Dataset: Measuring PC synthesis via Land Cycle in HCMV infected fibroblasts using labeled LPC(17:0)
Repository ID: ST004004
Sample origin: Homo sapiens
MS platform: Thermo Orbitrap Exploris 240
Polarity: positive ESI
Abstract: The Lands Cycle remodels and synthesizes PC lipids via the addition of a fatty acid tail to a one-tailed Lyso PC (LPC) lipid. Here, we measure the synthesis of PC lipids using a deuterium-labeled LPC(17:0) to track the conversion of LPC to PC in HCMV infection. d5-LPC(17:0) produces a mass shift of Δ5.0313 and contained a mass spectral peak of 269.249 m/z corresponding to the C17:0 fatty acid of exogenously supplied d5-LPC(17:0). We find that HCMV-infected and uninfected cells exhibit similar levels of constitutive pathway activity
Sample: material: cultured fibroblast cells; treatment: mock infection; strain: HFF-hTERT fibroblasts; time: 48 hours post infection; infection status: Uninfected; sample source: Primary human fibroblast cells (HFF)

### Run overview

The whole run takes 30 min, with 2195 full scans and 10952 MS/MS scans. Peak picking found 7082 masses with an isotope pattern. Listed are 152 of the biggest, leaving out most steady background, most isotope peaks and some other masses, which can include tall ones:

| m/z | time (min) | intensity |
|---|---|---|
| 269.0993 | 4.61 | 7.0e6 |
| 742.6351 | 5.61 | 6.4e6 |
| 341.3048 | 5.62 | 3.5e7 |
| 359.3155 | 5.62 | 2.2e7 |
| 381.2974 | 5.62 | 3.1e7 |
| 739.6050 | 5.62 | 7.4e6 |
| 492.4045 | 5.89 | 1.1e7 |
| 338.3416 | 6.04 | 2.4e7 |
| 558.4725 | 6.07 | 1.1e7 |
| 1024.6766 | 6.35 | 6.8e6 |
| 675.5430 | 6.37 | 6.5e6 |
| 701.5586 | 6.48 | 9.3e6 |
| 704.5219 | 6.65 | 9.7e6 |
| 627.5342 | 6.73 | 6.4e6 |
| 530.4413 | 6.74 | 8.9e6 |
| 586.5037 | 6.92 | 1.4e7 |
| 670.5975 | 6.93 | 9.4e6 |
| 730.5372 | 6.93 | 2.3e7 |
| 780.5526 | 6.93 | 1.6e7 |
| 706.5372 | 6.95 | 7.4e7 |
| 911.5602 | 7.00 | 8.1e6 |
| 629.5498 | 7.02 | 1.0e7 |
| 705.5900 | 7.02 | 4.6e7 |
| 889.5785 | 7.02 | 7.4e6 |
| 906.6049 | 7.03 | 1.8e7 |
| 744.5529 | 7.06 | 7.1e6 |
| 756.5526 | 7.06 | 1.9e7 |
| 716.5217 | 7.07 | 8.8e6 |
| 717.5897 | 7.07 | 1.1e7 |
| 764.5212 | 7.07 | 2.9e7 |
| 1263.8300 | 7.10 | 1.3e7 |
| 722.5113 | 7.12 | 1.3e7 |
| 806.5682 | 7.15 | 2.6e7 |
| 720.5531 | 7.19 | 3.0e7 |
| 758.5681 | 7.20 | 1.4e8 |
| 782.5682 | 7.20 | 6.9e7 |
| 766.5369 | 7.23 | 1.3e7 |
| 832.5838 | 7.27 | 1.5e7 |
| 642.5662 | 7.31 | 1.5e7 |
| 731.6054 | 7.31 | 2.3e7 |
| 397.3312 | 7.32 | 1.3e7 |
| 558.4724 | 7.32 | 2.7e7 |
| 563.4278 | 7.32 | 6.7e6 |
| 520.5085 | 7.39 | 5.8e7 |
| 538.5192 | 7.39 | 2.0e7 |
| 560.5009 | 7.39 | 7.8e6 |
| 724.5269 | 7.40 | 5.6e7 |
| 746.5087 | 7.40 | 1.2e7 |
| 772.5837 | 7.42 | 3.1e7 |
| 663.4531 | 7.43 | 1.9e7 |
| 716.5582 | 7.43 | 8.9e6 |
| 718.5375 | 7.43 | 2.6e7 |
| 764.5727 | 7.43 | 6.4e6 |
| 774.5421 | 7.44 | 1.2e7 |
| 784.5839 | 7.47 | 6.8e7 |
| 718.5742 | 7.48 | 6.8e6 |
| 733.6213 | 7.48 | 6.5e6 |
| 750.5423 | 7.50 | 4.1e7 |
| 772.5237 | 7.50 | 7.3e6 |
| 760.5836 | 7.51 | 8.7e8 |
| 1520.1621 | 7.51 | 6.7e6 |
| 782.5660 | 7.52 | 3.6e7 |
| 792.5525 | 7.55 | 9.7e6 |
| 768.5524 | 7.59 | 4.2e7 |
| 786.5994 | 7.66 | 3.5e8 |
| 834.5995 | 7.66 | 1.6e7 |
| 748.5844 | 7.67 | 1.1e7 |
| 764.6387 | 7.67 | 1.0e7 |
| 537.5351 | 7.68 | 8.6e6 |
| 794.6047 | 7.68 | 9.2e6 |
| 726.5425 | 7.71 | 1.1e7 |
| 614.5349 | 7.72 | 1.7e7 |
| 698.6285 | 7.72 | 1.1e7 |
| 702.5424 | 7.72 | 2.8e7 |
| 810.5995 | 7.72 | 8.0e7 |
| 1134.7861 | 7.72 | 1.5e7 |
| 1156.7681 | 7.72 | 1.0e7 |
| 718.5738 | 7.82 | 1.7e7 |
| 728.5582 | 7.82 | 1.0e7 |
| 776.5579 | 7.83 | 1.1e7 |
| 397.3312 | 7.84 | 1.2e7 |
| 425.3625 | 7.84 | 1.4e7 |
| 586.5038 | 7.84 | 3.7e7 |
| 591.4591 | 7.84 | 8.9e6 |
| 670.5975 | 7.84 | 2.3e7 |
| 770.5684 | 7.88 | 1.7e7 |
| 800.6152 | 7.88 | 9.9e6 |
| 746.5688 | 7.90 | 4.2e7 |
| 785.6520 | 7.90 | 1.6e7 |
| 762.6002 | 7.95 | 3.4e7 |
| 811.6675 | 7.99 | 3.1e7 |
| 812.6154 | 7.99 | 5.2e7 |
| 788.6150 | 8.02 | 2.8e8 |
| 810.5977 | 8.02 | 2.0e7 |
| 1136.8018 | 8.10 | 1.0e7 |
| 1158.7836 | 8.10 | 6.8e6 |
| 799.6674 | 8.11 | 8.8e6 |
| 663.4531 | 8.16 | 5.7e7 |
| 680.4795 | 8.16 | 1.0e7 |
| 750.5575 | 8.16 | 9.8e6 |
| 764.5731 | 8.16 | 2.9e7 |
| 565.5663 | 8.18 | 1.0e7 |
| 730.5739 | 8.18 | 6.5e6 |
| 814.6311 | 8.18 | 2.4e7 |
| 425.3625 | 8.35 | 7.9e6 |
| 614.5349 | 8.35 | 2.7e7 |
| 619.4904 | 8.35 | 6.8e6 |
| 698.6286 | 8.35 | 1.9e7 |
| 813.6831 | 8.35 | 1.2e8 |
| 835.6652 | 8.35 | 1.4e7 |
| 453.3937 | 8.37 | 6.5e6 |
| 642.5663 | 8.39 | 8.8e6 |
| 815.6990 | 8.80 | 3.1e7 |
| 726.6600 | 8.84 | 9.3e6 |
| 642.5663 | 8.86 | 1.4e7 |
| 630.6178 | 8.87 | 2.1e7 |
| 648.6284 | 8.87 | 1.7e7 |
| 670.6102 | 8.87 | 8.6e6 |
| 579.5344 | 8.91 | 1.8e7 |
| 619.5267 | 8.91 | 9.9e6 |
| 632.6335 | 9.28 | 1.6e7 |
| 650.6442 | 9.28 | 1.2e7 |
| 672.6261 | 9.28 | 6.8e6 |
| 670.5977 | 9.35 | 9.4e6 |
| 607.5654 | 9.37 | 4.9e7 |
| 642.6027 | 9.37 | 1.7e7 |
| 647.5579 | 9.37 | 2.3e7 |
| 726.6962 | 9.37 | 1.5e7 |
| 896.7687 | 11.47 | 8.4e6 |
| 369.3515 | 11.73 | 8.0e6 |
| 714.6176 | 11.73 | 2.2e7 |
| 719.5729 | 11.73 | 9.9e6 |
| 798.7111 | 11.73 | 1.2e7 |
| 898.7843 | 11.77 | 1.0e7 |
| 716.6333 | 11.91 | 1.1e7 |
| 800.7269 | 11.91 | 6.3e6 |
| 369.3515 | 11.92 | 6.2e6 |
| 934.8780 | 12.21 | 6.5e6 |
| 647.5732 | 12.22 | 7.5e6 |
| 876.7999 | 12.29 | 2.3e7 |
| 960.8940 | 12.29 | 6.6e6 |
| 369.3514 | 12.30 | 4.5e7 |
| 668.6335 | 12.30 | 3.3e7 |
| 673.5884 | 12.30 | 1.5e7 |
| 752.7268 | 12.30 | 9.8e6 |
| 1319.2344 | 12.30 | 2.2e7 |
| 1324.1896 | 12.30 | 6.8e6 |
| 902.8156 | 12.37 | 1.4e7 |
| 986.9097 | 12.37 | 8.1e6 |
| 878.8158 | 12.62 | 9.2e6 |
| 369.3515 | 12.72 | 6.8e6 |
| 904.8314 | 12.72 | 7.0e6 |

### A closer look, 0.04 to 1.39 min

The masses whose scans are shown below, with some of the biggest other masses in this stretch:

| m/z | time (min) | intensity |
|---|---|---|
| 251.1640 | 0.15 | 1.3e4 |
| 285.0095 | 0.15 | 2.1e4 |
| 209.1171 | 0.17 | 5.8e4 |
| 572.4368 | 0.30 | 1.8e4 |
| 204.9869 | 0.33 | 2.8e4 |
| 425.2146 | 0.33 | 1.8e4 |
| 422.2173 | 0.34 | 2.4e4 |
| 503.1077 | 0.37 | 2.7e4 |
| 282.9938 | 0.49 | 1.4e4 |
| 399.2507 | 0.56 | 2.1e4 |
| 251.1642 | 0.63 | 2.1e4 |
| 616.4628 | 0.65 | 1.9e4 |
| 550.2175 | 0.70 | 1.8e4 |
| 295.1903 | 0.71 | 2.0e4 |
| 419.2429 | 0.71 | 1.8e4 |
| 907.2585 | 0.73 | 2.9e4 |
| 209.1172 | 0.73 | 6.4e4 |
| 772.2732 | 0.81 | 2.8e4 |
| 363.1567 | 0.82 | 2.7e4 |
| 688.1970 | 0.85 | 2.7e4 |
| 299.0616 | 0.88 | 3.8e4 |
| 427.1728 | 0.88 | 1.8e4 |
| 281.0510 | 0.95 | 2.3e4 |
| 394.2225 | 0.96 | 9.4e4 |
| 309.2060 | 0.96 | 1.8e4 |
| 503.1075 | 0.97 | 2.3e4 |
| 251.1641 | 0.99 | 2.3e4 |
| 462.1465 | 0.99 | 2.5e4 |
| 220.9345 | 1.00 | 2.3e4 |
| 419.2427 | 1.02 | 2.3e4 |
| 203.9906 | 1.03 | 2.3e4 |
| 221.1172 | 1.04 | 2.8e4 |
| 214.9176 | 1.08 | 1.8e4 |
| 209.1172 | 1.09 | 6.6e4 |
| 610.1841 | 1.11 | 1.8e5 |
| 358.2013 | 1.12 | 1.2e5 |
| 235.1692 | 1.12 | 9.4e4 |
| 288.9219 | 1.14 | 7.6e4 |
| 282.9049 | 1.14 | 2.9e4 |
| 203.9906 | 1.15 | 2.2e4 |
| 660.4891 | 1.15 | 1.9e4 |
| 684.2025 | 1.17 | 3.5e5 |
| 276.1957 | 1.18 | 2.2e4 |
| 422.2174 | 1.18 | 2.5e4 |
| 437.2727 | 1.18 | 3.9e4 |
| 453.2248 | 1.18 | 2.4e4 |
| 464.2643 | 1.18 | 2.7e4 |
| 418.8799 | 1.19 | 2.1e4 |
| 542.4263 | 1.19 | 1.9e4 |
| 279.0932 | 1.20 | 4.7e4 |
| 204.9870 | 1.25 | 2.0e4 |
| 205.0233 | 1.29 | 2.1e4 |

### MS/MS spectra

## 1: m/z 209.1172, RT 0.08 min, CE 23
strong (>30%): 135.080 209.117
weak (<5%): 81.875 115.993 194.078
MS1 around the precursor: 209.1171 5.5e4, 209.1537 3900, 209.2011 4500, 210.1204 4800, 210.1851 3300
Ion formula C12H17O3+; adduct and structure open. Confidence 0.93.
Ranked candidates for C12H16O3 [M+H]+:
  ethyl 2-(4-methoxyphenyl)propanoate, CCOC(=O)C(C)c1ccc(OC)cc1: 11%
  not listed: 89%
Assigned peaks:
  m/z 209.117 precursor
  m/z 135.080 C9H11O+ (loss of C3H6O2)

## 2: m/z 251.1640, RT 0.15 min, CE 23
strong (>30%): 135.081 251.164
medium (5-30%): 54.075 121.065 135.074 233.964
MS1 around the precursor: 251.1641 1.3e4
Ion formula C15H23O3+; adduct and structure open. Confidence 0.98.
Ranked candidates for C15H22O3 [M+H]+:
  methyl 3-(2,3-dimethyl-4-propoxyphenyl)propanoate, CCCOc1ccc(CCC(=O)OC)c(C)c1C: 8%
  4-(2,3-dimethyl-4-propoxyphenyl)butanoic acid, CCCOc1ccc(CCCC(=O)O)c(C)c1C: 4%
  axinysone C, CC1CCC(OO)C2=CC(=O)C3C(C3(C)C)C21C: 4%
  not listed: 84%
Assigned peaks:
  m/z 251.164 precursor
  m/z 135.081 C9H11O+ (loss of C6H12O2)
  m/z 121.065 C8H9O+ (loss of C7H14O2)

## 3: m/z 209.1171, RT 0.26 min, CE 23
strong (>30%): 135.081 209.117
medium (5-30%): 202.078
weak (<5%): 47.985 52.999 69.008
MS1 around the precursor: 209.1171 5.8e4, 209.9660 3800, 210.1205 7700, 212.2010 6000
Ion formula C12H17O3+; adduct and structure open. Confidence 0.99.
Assigned peaks:
  m/z 209.117 precursor
  m/z 135.081 C9H11O+ (loss of C3H6O2)

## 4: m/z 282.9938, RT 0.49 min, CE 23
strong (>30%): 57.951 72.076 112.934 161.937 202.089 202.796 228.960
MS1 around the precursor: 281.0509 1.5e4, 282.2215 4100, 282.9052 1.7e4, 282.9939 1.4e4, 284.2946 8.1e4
Likely inorganic or metal-containing ion. Confidence 0.65. The spectrum may be mixed.

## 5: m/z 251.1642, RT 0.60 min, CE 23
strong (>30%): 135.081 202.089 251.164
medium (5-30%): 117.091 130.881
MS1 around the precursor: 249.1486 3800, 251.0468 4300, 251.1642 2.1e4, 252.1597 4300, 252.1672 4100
Ion formula C15H23O3+; adduct and structure open. Confidence 0.93.
Assigned peaks:
  m/z 251.164 precursor
  m/z 135.081 C9H11O+ (loss of C6H12O2)
  m/z 117.091 C6H13O2+ (loss of C9H10O)

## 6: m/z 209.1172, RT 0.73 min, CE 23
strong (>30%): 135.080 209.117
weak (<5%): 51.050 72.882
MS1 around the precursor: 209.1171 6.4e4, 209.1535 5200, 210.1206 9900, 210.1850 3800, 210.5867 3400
Ion formula C12H17O3+; adduct and structure open. Confidence 0.95.
Assigned peaks:
  m/z 209.117 precursor
  m/z 135.080 C9H11O+ (loss of C3H6O2)

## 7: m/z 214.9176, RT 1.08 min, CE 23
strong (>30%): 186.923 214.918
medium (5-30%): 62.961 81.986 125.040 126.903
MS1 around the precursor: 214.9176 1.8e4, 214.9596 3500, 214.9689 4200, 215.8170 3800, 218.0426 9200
Likely inorganic or metal-containing ion. Confidence 0.65.

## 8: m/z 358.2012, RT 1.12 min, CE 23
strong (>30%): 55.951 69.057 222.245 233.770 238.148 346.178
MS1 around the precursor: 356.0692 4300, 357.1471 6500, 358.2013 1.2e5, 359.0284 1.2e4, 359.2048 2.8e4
Tentative composition C21H28NO4+. This scan alone may not settle the call. Some main peaks are unassigned, so the spectrum may be mixed.

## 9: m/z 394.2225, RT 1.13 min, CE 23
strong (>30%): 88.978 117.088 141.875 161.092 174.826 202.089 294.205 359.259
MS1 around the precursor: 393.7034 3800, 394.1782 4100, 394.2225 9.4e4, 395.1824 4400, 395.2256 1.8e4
Tentative composition C21H32NO6+. This scan alone may not settle the call. Some main peaks are unassigned, so the spectrum may be mixed.

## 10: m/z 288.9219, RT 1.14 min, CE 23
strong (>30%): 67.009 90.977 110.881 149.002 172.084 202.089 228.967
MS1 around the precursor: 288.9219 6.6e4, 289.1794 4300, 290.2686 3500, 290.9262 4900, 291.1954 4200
Likely inorganic or metal-containing ion. This scan alone may not settle the call. Confidence 0.78.

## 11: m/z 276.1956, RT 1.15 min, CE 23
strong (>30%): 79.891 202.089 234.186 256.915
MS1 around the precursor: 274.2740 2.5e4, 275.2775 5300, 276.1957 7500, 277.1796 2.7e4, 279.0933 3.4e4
Likely formula C17H25NO2 ([M+H]+, ion C17H26NO2+). Some main peaks are unassigned, so the spectrum may be mixed.

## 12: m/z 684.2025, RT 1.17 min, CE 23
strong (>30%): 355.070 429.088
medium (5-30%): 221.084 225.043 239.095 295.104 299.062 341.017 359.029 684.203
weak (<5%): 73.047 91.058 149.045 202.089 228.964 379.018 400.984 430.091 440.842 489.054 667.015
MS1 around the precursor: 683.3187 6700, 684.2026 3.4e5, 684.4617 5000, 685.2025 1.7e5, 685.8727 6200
Likely siloxane background ion. Confidence 0.95.

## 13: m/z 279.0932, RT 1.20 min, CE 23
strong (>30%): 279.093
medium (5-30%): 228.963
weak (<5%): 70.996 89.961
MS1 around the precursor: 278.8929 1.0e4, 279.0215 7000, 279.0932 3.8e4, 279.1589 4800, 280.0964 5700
Tentative composition C8H15N4O7+. This scan alone may not settle the call.

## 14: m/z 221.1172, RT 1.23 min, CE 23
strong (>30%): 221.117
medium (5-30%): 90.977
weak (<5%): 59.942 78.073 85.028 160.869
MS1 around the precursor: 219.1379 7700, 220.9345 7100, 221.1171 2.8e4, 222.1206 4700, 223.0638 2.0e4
Tentative composition C13H17O3+. May be an in-source fragment.

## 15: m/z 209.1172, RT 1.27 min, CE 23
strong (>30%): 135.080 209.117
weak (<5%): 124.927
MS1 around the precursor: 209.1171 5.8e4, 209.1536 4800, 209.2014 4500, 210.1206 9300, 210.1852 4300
Ion formula C12H17O3+; adduct and structure open. This scan alone may not settle the call. Confidence 0.96.
Assigned peaks:
  m/z 209.117 precursor
  m/z 135.080 C9H11O+ (loss of C3H6O2)

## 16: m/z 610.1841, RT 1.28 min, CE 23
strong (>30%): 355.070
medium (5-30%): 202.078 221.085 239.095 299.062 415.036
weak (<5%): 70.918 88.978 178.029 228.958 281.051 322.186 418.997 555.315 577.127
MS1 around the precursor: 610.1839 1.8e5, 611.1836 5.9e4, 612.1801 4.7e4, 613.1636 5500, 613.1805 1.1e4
Likely siloxane background ion. Confidence 0.95.

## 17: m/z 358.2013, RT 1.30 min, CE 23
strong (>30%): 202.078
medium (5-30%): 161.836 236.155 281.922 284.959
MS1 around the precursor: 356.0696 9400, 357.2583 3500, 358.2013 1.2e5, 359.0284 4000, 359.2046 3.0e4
Ion formula C21H28NO4+; adduct and structure open. This scan alone may not settle the call. Some main peaks are unassigned, so the spectrum may be mixed.

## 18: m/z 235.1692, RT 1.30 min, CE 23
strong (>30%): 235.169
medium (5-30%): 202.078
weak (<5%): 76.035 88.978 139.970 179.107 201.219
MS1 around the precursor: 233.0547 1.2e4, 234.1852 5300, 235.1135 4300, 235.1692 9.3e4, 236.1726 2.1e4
Tentative composition C15H23O2+.

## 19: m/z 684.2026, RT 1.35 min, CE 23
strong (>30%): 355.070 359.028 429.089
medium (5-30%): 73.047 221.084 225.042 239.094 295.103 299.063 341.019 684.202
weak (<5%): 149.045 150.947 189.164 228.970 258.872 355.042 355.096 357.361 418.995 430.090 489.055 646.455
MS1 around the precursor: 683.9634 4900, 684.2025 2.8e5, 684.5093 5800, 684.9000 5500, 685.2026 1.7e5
Likely siloxane background ion. Confidence 0.95.

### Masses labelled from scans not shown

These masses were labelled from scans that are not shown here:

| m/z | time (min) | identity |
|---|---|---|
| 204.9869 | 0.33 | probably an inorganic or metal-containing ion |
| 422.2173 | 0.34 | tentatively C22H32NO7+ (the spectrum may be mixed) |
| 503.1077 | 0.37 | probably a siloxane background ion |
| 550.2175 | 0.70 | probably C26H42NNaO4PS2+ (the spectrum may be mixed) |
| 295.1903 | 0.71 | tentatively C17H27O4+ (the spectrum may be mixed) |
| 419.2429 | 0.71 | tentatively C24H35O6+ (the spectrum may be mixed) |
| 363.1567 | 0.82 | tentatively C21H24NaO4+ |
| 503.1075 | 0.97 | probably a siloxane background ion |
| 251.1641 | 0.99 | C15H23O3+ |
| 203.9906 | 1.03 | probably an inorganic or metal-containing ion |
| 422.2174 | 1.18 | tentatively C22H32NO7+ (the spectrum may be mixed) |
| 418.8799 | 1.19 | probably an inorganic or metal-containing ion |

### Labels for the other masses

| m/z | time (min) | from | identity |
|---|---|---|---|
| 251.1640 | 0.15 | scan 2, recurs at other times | C15H23O3+ (perhaps background, or a peak's tail) |
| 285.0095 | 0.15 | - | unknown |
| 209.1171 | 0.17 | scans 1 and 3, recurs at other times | C12H17O3+ (perhaps background, or a peak's tail) |
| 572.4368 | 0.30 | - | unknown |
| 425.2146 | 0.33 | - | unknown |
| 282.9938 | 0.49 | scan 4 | probably an inorganic or metal-containing ion |
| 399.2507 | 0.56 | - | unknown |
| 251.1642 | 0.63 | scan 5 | C15H23O3+ |
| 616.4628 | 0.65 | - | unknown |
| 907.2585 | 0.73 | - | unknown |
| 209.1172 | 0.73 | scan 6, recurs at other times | C12H17O3+ (perhaps background, or a peak's tail) |
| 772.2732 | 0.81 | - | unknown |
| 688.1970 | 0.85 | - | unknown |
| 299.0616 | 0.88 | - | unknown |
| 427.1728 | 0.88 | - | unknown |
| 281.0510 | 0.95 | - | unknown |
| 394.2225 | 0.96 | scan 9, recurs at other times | tentatively C21H32NO6+ (the spectrum may be mixed) (perhaps background, or a peak's tail) |
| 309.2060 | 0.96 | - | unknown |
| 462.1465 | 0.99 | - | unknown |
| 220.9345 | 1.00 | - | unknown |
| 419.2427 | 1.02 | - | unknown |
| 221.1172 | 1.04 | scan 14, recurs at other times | tentatively C13H17O3+ (perhaps background, or a peak's tail) |
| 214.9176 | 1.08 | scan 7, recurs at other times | probably an inorganic or metal-containing ion (perhaps background, or a peak's tail) |
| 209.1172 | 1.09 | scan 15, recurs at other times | probably C12H17O3+ (perhaps background, or a peak's tail) |
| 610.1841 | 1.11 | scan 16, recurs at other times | probably a siloxane background ion (perhaps background, or a peak's tail) |
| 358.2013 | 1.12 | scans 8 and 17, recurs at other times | tentatively C21H28NO4+ (the spectrum may be mixed) (perhaps background, or a peak's tail) |
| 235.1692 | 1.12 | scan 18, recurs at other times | tentatively C15H23O2+ (perhaps background, or a peak's tail) |
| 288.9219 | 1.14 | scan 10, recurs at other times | probably an inorganic or metal-containing ion (perhaps background, or a peak's tail) |
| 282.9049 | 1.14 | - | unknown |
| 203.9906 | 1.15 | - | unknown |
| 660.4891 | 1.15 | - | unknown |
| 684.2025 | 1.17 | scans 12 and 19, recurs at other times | probably a siloxane background ion (perhaps background, or a peak's tail) |
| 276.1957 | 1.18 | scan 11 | probably C17H25NO2 [M+H]+ (the spectrum may be mixed) |
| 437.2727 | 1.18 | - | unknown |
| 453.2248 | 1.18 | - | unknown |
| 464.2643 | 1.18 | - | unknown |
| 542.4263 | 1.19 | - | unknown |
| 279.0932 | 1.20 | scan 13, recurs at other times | tentatively C8H15N4O7+ (perhaps background, or a peak's tail) |
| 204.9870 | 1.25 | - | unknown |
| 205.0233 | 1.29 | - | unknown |